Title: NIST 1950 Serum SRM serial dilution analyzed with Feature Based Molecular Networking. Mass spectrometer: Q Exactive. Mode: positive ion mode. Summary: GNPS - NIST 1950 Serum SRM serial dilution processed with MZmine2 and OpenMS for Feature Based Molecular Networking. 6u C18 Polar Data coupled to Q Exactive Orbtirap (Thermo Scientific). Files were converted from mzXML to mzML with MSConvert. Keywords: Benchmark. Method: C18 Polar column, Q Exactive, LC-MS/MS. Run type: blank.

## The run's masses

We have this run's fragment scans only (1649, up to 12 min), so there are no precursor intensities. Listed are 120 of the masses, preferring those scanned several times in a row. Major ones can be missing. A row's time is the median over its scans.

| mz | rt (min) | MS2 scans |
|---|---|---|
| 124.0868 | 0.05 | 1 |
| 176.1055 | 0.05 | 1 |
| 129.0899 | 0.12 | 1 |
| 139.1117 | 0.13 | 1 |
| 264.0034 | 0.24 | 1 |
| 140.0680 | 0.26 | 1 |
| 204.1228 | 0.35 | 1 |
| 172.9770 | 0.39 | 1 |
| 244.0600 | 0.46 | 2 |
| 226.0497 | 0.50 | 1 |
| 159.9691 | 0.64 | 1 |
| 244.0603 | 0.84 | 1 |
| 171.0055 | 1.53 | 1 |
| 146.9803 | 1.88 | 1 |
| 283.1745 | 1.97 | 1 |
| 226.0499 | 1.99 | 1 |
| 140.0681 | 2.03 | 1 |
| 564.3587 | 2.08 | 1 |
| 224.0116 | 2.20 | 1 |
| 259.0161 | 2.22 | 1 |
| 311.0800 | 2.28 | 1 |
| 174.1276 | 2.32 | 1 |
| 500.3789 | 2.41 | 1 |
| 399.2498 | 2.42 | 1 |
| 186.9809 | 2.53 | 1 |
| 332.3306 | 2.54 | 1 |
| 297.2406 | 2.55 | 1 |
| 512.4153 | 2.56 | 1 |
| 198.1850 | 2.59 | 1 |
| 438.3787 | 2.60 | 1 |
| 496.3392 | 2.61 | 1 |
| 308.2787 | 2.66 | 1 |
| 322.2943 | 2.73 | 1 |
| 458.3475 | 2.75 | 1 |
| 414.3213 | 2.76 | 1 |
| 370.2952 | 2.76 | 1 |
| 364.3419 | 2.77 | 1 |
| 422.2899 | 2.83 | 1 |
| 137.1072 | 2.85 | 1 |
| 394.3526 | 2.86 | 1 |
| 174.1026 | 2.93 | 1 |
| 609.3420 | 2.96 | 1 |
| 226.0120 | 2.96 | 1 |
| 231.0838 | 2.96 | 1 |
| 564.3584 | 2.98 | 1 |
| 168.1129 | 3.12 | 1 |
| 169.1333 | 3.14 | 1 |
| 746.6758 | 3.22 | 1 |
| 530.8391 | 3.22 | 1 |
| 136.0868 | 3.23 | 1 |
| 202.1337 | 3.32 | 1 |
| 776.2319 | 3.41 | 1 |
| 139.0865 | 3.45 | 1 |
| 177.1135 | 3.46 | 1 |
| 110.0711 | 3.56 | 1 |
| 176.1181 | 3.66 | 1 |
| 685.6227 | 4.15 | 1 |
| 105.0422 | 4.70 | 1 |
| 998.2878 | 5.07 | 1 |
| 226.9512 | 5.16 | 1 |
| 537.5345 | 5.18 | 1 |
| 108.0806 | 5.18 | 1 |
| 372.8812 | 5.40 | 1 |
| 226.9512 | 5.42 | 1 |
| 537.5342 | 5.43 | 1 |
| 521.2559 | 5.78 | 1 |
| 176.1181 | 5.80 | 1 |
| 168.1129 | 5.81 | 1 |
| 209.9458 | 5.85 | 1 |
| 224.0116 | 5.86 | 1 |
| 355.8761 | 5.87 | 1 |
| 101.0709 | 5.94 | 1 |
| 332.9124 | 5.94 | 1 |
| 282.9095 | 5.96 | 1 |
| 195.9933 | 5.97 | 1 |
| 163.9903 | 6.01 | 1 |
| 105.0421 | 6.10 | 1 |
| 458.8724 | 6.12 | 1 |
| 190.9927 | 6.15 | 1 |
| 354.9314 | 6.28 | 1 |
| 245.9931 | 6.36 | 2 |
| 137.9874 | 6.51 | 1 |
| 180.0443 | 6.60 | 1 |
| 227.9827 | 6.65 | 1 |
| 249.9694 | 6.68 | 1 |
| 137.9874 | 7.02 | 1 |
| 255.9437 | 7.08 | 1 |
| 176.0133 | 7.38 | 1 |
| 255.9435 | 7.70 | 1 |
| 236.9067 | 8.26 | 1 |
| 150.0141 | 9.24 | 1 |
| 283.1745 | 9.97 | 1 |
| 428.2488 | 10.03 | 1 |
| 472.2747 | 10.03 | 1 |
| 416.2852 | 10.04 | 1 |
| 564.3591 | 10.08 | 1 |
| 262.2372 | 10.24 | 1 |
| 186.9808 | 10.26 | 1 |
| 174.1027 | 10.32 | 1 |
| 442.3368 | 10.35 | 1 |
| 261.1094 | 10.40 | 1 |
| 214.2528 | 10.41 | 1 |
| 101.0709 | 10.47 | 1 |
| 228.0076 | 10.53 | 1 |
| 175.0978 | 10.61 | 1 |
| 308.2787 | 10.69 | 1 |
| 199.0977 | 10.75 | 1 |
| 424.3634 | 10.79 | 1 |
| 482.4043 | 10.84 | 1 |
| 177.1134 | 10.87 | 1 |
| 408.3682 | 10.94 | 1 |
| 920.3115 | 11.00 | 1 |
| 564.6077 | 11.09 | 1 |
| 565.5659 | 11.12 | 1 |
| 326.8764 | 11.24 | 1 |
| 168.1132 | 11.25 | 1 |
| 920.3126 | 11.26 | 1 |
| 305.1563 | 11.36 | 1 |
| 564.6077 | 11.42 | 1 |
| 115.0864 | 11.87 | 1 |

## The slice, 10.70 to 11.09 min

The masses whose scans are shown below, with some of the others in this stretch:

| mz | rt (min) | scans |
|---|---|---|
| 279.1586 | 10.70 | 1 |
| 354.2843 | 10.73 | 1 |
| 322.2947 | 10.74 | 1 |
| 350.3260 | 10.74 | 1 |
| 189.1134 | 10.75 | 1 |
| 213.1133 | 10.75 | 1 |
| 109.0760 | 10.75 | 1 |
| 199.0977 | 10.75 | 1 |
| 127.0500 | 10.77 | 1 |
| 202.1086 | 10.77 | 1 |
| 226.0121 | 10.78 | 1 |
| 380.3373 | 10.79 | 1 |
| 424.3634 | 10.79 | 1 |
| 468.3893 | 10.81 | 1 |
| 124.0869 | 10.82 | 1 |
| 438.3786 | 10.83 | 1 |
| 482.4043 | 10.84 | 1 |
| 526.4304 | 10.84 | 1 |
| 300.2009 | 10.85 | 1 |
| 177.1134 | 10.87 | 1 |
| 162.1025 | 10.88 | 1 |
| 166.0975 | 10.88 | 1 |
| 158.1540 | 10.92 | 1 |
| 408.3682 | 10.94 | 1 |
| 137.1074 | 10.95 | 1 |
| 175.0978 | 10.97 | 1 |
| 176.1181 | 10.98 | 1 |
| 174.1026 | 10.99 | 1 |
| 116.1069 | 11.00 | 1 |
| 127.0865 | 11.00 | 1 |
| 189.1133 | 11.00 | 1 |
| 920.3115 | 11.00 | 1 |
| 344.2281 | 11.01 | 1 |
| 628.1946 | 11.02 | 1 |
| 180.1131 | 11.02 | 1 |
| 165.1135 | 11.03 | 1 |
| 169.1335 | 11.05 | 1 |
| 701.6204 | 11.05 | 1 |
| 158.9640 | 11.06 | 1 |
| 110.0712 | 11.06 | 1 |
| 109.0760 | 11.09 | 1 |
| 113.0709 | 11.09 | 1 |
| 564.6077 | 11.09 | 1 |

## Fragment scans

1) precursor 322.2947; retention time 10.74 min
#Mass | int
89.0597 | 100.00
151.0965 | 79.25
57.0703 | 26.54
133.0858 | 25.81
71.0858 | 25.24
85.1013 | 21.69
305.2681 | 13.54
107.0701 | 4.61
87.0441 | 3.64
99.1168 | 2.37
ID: Tentatively 2-[2-(2-undecoxyethoxy)ethoxy]ethanol, CCCCCCCCCCCOCCOCCOCCO or a related isomer (C17H36O4, [M+NH4]+). Class: Organooxygen compounds.
Annotated peaks:
305.2681 C17H37O4+ loss of NH3
151.0965 C6H15O4+ loss of C11H25N
107.0701 C4H11O3+
85.1013 C6H13+
71.0858 C5H11+
57.0703 C4H9+
Chance of each structure for C17H36O4 [M+NH4]+:
2-[2-(2-undecoxyethoxy)ethoxy]ethanol, CCCCCCCCCCCOCCOCCOCCO: 0.42
not listed: 0.58

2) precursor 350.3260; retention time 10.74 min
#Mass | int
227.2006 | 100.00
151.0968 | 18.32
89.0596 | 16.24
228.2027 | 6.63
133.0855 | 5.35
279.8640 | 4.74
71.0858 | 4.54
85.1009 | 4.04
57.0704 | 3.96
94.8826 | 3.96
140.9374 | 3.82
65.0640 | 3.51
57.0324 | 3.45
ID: Ion formula probably C19H44NO4+. This spectrum alone may not be enough to confirm it. Much of the strong signal is not assigned to this ion.

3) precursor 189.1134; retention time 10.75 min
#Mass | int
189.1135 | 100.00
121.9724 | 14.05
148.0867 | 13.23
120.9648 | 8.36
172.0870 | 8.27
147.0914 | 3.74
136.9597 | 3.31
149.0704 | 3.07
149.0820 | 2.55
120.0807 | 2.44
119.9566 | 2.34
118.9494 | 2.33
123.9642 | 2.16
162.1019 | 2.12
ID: Likely inorganic or metal-containing ion.

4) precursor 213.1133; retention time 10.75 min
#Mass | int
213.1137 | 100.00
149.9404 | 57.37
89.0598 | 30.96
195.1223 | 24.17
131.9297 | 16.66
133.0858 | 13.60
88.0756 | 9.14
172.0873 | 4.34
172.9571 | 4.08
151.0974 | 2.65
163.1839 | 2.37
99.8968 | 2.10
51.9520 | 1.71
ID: Unassigned.

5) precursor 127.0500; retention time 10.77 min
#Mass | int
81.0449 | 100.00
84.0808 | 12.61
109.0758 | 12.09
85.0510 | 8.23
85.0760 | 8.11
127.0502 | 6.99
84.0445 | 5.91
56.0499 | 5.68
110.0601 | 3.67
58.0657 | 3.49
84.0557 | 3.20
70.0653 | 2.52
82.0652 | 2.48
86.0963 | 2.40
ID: Ion formula probably C5H7N2O2+. This spectrum alone may not be enough to confirm it.
Annotated peaks:
127.0502 C5H7N2O2+ (precursor)
84.0445 C4H6NO+ loss of HNCO
81.0449 C4H5N2+ loss of CH2O2
56.0499 C3H6N+ loss of C2HNO2
Chance of each structure for C5H6N2O2 [M+H]+:
4-imidazoleacetic acid, O=C(O)Cc1cnc[nH]1: 0.32
not listed: 0.68

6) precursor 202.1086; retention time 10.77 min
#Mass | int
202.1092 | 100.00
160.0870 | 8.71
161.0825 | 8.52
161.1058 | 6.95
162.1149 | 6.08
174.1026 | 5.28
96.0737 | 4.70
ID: Ion formula probably C10H12N5+.

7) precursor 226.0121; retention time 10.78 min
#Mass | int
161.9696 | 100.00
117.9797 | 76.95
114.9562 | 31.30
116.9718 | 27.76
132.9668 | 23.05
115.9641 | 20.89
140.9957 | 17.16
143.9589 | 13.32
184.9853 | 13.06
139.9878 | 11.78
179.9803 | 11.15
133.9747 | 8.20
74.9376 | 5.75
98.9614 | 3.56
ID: Likely inorganic or metal-containing ion.

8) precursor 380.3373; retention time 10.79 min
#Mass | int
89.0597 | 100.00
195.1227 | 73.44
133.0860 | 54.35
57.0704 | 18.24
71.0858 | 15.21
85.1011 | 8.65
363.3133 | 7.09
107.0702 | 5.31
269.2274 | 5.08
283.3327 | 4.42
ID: Likely 3,6,9,12-Tetraoxatetracosan-1-ol, CCCCCCCCCCCCOCCOCCOCCOCCO or a close isomer (C20H42O5, [M+NH4]+). Class: Organooxygen compounds.
Annotated peaks:
195.1227 C8H19O5+ loss of C12H27N
107.0702 C4H11O3+
85.1011 C6H13+
71.0858 C5H11+
57.0704 C4H9+

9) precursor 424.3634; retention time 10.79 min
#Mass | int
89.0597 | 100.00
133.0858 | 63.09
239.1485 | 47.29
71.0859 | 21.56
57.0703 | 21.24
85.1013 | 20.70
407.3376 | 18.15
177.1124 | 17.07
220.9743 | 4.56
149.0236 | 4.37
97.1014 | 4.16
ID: Laureth-5, CCCCCCCCCCCCOCCOCCOCCOCCOCCO or a close isomer (C22H46O6, [M+NH4]+). Class: Organooxygen compounds.
Annotated peaks:
407.3376 C22H47O6+ loss of NH3
239.1485 C10H23O6+ loss of C12H27N
97.1014 C7H13+
85.1013 C6H13+
71.0859 C5H11+
57.0703 C4H9+
Chance of each structure for C22H46O6 [M+NH4]+:
Laureth-5, CCCCCCCCCCCCOCCOCCOCCOCCOCCO: 0.34
CCCCCC(C)CCCCCOCCOCCOCCOCCOCCO: 0.07
CCCCCCCCC(C)CCOCCOCCOCCOCCOCCO: 0.06
CCCCCCC(C)CCCCOCCOCCOCCOCCOCCO: 0.03
not listed: 0.50

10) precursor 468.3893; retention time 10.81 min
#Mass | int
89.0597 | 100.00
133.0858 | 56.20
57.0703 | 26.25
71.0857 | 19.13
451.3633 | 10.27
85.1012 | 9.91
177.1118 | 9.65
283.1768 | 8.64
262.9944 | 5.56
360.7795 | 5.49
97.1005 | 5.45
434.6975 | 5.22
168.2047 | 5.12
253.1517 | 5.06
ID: Tentatively Hexaethylene glycol monododecyl ether, CCCCCCCCCCCCOCCOCCOCCOCCOCCOCCO or a related isomer (C24H50O7, [M+NH4]+). Class: Organooxygen compounds.
Annotated peaks:
451.3633 C24H51O7+ loss of NH3
283.1768 C12H27O7+ loss of C12H27N
97.1005 C7H13+
85.1012 C6H13+
71.0857 C5H11+
57.0703 C4H9+
Chance of each structure for C24H50O7 [M+NH4]+:
Hexaethylene glycol monododecyl ether, CCCCCCCCCCCCOCCOCCOCCOCCOCCOCCO: 0.34
not listed: 0.66

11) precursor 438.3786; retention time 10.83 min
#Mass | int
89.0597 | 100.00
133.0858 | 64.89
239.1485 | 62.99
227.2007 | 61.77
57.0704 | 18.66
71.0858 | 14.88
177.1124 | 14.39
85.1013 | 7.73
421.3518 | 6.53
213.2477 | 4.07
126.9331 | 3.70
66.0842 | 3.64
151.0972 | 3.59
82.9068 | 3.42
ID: Ion C23H52NO6+, likely [M+NH4]+ of C23H48O6; structure open. Class: Organooxygen compounds.
Annotated peaks:
421.3518 C23H49O6+ loss of NH3
239.1485 C10H23O6+ loss of C13H29N
227.2007 C14H27O2+
85.1013 C6H13+
71.0858 C5H11+
57.0704 C4H9+
Chance of each structure for C23H48O6 [M+NH4]+:
2-[2-[2-[2-(2-tridecoxyethoxy)ethoxy]ethoxy]ethoxy]ethanol, CCCCCCCCCCCCCOCCOCCOCCOCCOCCO: 0.45
not listed: 0.55

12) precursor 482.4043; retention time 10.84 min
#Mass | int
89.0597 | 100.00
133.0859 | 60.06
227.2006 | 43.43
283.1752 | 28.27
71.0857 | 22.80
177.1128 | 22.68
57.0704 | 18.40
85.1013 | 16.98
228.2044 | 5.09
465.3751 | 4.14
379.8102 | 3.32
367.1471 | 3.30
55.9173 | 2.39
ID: Ion C25H56NO7+, likely [M+NH4]+ of C25H52O7; structure open. Class: Organooxygen compounds.
Annotated peaks:
283.1752 C12H27O7+ loss of C13H29N
227.2006 C14H27O2+
85.1013 C6H13+
71.0857 C5H11+
57.0704 C4H9+

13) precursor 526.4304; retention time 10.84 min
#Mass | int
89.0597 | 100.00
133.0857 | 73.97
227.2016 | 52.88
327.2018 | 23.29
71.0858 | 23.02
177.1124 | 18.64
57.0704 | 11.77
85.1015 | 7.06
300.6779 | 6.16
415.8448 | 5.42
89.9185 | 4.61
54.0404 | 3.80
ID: Ion C27H60NO8+, likely [M+NH4]+ of C27H56O8; structure open. Class: Organooxygen compounds.
Annotated peaks:
327.2018 C14H31O8+ loss of C13H29N
227.2016 C14H27O2+
85.1015 C6H13+
71.0858 C5H11+
57.0704 C4H9+
Chance of each structure for C27H56O8 [M+NH4]+:
CCCCCCCCCCCCCOCCOCCOCCOCCOCCOCCOCCO: 0.45
CC(C)CCCCCCCCCCOCCOCCOCCOCCOCCOCCOCCO: 0.06
not listed: 0.49

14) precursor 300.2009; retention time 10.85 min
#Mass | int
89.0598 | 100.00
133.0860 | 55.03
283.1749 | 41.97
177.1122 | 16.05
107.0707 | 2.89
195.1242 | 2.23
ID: Hexaethylene glycol, OCCOCCOCCOCCOCCOCCO or a close isomer (C12H26O7, [M+NH4]+). Class: Organooxygen compounds.
Annotated peaks:
283.1749 C12H27O7+ loss of NH3
133.0860 C6H13O3+
89.0598 C4H9O2+
Chance of each structure for C12H26O7 [M+NH4]+:
Hexaethylene glycol, OCCOCCOCCOCCOCCOCCO: 0.47
not listed: 0.53

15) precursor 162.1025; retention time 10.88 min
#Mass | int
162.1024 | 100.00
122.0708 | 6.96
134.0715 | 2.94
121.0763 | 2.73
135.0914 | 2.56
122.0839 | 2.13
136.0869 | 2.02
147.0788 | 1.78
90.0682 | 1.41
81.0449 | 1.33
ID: The ion is C9H12N3+.
Annotated peaks:
162.1024 C9H12N3+ (precursor)
147.0788 C8H9N3+•
136.0869 C7H10N3+ loss of C2H2
135.0914 C8H11N2+ loss of HCN
134.0715 C7H8N3+ loss of C2H4
122.0839 C7H10N2+•
122.0708 C6H8N3+ loss of C3H4
121.0763 C7H9N2+ loss of C2H3N
81.0449 C4H5N2+ loss of C5H7N

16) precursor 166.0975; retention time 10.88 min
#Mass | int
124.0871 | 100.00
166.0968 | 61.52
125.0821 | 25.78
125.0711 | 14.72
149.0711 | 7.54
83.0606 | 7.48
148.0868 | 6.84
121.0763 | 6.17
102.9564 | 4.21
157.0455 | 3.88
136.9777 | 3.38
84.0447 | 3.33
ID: Ion C8H12N3O+, likely [M+H]+ of C8H11N3O; structure open.
Annotated peaks:
166.0968 C8H12N3O+ (precursor)
149.0711 C8H9N2O+ loss of NH3
148.0868 C8H10N3+ loss of H2O
125.0711 C6H9N2O+ loss of C2H3N
124.0871 C6H10N3+ loss of C2H2O
121.0763 C7H9N2+ loss of CH3NO
83.0606 C4H7N2+ loss of C4H5NO
Chance of each structure for C8H11N3O [M+H]+:
N-(2,5-dimethylpyrimidin-4-yl)acetamide, CC(=O)Nc1nc(C)ncc1C (in silico): 0.09
CC(=O)Nc1cnc(C)nc1C (in silico): 0.04
CC(=O)Nc1nc(C)cnc1C (in silico): 0.04
not listed: 0.83

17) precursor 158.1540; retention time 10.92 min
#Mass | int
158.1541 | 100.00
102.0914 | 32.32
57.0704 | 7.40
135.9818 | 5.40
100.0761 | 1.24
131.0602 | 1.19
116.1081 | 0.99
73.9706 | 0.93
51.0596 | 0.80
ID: Ion C9H20NO+, likely [M+H]+ of C9H19NO; structure open.
Annotated peaks:
158.1541 C9H20NO+ (precursor)
102.0914 C5H12NO+ loss of C4H8
57.0704 C4H9+ loss of C5H11NO

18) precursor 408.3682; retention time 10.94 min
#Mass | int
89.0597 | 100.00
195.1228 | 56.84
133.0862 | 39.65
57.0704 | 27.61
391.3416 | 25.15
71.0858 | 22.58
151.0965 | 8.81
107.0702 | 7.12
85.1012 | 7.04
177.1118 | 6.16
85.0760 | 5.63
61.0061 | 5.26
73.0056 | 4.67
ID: Tentatively 2-[2-[2-(2-tetradecoxyethoxy)ethoxy]ethoxy]ethanol, CCCCCCCCCCCCCCOCCOCCOCCOCCO or a related isomer (C22H46O5, [M+NH4]+). Class: Organooxygen compounds.
Annotated peaks:
391.3416 C22H47O5+ loss of NH3
195.1228 C8H19O5+
151.0965 C6H15O4+
107.0702 C4H11O3+
85.1012 C6H13+
71.0858 C5H11+
57.0704 C4H9+
Chance of each structure for C22H46O5 [M+NH4]+:
2-[2-[2-(2-tetradecoxyethoxy)ethoxy]ethoxy]ethanol, CCCCCCCCCCCCCCOCCOCCOCCOCCO: 0.40
not listed: 0.60

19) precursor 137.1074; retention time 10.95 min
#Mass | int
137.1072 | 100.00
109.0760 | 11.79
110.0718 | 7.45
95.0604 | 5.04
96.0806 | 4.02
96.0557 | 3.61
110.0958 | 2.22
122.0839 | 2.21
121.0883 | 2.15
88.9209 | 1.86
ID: The ion is C8H13N2+.
Annotated peaks:
137.1072 C8H13N2+ (precursor)
122.0839 C7H10N2+•
121.0883 C8H11N+•
110.0958 C7H12N+ loss of HCN
109.0760 C6H9N2+ loss of C2H4
96.0806 C6H10N+ loss of C2H3N
95.0604 C5H7N2+ loss of C3H6

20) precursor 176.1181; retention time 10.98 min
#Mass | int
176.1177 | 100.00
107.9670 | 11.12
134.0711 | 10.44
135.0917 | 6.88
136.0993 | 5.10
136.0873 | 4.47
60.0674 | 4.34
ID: Ion formula probably C10H14N3+.
Annotated peaks:
176.1177 C10H14N3+ (precursor)
136.0993 C8H12N2+•
136.0873 C7H10N3+ loss of C3H4
135.0917 C8H11N2+ loss of C2H3N
134.0711 C7H8N3+ loss of C3H6

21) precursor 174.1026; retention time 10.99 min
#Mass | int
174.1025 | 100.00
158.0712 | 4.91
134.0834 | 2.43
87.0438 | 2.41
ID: Ion C10H12N3+, likely [M+H]+ of C10H11N3; structure open.
Annotated peaks:
174.1025 C10H12N3+ (precursor)
158.0712 C9H8N3+ loss of CH4
134.0834 C8H10N2+•

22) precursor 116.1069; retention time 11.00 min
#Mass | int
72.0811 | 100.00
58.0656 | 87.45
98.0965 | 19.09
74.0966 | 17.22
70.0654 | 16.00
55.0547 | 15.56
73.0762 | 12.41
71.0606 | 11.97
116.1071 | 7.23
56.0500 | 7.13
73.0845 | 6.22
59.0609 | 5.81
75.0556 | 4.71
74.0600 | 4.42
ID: The ion is C6H14NO+.
Annotated peaks:
116.1071 C6H14NO+ (precursor)
98.0965 C6H12N+ loss of H2O
74.0966 C4H12N+ loss of C2H2O
74.0600 C3H8NO+ loss of C3H6
72.0811 C4H10N+ loss of C2H4O
70.0654 C4H8N+ loss of C2H6O
58.0656 C3H8N+ loss of C3H6O
56.0500 C3H6N+ loss of C3H8O
55.0547 C4H7+ loss of C2H7NO

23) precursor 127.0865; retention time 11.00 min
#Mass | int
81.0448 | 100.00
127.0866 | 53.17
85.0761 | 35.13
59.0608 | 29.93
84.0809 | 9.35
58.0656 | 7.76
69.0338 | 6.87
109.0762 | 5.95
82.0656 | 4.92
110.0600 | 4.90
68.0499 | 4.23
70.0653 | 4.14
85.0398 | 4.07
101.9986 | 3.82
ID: The ion is C6H11N2O+.
Annotated peaks:
127.0866 C6H11N2O+ (precursor)
110.0600 C6H8NO+ loss of NH3
109.0762 C6H9N2+ loss of H2O
85.0761 C4H9N2+ loss of C2H2O
85.0398 C3H5N2O+ loss of C3H6
84.0809 C5H10N+ loss of HNCO
82.0656 C5H8N+ loss of CH3NO
81.0448 C4H5N2+ loss of C2H6O
70.0653 C4H8N+ loss of C2H3NO
69.0338 C4H5O+ loss of C2H6N2
68.0499 C4H6N+ loss of C2H5NO
59.0608 C2H7N2+ loss of C4H4O
58.0656 C3H8N+ loss of C3H3NO

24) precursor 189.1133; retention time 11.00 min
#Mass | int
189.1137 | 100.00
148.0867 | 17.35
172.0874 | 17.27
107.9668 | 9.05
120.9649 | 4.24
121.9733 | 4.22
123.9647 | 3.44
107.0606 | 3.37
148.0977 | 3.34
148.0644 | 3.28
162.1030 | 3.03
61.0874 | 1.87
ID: The ion is C10H13N4+.
Annotated peaks:
189.1137 C10H13N4+ (precursor)
172.0874 C10H10N3+ loss of NH3
162.1030 C9H12N3+ loss of HCN
148.0867 C8H10N3+ loss of C2H3N
107.0606 C6H7N2+ loss of C4H6N2

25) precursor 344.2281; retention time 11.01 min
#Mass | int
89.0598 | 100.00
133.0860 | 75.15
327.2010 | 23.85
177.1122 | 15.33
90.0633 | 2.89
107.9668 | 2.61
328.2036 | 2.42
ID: heptaethylene glycol, OCCOCCOCCOCCOCCOCCOCCO or a close isomer (C14H30O8, [M+NH4]+). Class: Organooxygen compounds.
Annotated peaks:
327.2010 C14H31O8+ loss of NH3
177.1122 C8H17O4+
133.0860 C6H13O3+
89.0598 C4H9O2+
Chance of each structure for C14H30O8 [M+NH4]+:
heptaethylene glycol, OCCOCCOCCOCCOCCOCCOCCO: 0.48
not listed: 0.52

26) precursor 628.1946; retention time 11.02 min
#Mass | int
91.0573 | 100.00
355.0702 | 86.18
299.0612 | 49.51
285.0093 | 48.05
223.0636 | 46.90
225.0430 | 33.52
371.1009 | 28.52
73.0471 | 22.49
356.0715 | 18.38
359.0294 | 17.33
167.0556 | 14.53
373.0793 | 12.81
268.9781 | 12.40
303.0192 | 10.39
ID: Likely siloxane background ion.

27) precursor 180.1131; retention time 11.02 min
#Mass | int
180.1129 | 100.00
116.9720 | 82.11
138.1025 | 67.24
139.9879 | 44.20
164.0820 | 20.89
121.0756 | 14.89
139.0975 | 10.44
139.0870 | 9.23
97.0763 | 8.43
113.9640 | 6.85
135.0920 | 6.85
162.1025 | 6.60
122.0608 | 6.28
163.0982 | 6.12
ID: Ion C9H14N3O+, likely [M+H]+ of C9H13N3O; structure open.

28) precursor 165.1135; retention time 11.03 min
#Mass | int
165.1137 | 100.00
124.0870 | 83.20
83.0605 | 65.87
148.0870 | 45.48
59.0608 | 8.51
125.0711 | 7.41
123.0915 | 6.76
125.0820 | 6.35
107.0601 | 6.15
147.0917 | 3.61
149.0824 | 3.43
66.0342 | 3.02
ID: The ion is C8H13N4+.
Annotated peaks:
165.1137 C8H13N4+ (precursor)
149.0824 C7H9N4+ loss of CH4
148.0870 C8H10N3+ loss of NH3
125.0820 C5H9N4+ loss of C3H4
124.0870 C6H10N3+ loss of C2H3N
123.0915 C7H11N2+ loss of CH2N2
107.0601 C6H7N2+ loss of C2H6N2
83.0605 C4H7N2+ loss of C4H6N2
59.0608 C2H7N2+ loss of C6H6N2

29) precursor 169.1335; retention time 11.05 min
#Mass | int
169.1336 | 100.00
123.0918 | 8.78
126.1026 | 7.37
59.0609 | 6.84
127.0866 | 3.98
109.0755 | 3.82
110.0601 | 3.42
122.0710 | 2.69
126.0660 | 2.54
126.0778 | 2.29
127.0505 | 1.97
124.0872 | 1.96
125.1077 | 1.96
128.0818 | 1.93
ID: Ion C9H17N2O+, likely [M+H]+ of C9H16N2O; structure open.
Annotated peaks:
169.1336 C9H17N2O+ (precursor)
127.0866 C6H11N2O+ loss of C3H6
125.1077 C7H13N2+ loss of C2H4O
123.0918 C7H11N2+ loss of C2H6O
110.0601 C6H8NO+ loss of C3H9N
109.0755 C6H9N2+ loss of C3H8O
59.0609 C2H7N2+ loss of C7H10O

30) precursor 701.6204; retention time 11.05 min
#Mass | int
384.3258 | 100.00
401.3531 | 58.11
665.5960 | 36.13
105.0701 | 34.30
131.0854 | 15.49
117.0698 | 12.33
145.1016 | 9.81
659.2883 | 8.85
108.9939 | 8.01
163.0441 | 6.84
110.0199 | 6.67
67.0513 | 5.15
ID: Tentatively CCCCCCC(O)CCCCCCCCCCC(=O)NCc1cccc(CNC(=O)CCCCCCCCCCC(O)CCCCCC)c1 or a related isomer (C44H80N2O4, [M+H]+).
Annotated peaks:
665.5960 C44H77N2O2+ loss of 2 H2O
401.3531 C26H45N2O+
384.3258 C26H42NO+
145.1016 C11H13+
131.0854 C10H11+
117.0698 C9H9+
105.0701 C8H9+

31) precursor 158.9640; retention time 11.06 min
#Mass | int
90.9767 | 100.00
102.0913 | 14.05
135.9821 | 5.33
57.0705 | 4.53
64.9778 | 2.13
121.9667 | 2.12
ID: Likely salt cluster ion.

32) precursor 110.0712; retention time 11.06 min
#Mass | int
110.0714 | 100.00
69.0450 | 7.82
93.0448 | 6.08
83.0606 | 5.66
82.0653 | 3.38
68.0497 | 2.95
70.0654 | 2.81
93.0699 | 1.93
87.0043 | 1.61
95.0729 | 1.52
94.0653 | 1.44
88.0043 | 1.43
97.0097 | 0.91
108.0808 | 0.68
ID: The ion is C5H8N3+.
Annotated peaks:
110.0714 C5H8N3+ (precursor)
93.0448 C5H5N2+ loss of NH3
83.0606 C4H7N2+ loss of HCN
70.0654 C4H8N+ loss of CN2
69.0450 C3H5N2+ loss of C2H3N
68.0497 C4H6N+ loss of CH2N2

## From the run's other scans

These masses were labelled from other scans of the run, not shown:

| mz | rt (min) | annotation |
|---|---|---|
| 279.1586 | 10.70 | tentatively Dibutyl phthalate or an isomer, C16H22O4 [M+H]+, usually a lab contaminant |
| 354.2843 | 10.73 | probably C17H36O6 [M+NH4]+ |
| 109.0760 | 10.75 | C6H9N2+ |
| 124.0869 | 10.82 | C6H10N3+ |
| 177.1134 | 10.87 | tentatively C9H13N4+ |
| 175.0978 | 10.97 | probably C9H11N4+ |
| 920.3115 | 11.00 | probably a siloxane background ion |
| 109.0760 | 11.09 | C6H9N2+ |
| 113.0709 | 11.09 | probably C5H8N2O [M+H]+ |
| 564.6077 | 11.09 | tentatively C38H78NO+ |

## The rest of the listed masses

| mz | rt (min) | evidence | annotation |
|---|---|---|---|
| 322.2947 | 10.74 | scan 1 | tentatively 2-[2-(2-undecoxyethoxy)ethoxy]ethanol or an isomer, C17H36O4 [M+NH4]+, usually a lab contaminant |
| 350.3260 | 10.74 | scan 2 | tentatively C19H44NO4+ (the spectrum may be mixed) |
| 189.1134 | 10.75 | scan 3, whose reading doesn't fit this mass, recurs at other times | unknown (perhaps background, or a peak's tail) |
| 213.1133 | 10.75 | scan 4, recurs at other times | unknown (perhaps background, or a peak's tail) |
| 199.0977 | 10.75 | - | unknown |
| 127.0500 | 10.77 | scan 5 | tentatively C5H7N2O2+ |
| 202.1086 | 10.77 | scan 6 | tentatively C10H12N5+ |
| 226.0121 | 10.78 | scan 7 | probably an inorganic or metal-containing ion |
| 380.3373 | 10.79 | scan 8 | likely 3,6,9,12-Tetraoxatetracosan-1-ol or an isomer, C20H42O5 [M+NH4]+, usually a lab contaminant |
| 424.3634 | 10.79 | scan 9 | Laureth-5 or an isomer, C22H46O6 [M+NH4]+, usually a lab contaminant |
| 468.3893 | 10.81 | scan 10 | tentatively Hexaethylene glycol monododecyl ether or an isomer, C24H50O7 [M+NH4]+, usually a lab contaminant |
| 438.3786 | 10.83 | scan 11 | probably C23H48O6 [M+NH4]+ |
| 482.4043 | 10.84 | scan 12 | probably C25H52O7 [M+NH4]+ |
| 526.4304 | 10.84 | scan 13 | probably C27H56O8 [M+NH4]+ |
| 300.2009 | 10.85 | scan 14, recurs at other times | Hexaethylene glycol or an isomer, C12H26O7 [M+NH4]+, usually a lab contaminant (perhaps background, or a peak's tail) |
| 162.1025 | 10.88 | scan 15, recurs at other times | C9H12N3+ (perhaps background, or a peak's tail) |
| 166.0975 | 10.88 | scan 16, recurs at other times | probably C8H11N3O [M+H]+ (perhaps background, or a peak's tail) |
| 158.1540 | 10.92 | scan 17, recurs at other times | probably C9H19NO [M+H]+ (perhaps background, or a peak's tail) |
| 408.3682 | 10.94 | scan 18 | tentatively 2-[2-[2-(2-tetradecoxyethoxy)ethoxy]ethoxy]ethanol or an isomer, C22H46O5 [M+NH4]+, usually a lab contaminant |
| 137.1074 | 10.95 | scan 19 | C8H13N2+ |
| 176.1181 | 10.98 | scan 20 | tentatively C10H14N3+ |
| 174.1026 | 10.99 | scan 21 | probably C10H11N3 [M+H]+ |
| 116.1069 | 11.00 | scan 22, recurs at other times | C6H14NO+ (perhaps background, or a peak's tail) |
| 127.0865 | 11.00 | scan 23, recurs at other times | C6H11N2O+ (perhaps background, or a peak's tail) |
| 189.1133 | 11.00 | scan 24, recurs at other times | C10H13N4+ (perhaps background, or a peak's tail) |
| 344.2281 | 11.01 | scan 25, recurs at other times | heptaethylene glycol or an isomer, C14H30O8 [M+NH4]+, usually a lab contaminant (perhaps background, or a peak's tail) |
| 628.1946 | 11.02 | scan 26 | probably a siloxane background ion |
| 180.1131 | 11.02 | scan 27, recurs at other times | probably C9H13N3O [M+H]+ (perhaps background, or a peak's tail) |
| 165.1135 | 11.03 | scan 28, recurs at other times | C8H13N4+ (perhaps background, or a peak's tail) |
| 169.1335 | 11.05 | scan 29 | probably C9H16N2O [M+H]+ |
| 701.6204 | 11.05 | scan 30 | tentatively CCCCCCC(O)CCCCCCCCCCC(=O)NCc1cccc(CNC(=O)CCCCCCCCCCC(O)CCCCCC)c1 or an isomer, C44H80N2O4 [M+H]+, usually a lab contaminant |
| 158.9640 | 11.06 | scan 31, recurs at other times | probably a salt cluster ion (perhaps background, or a peak's tail) |
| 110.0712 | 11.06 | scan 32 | C5H8N3+ |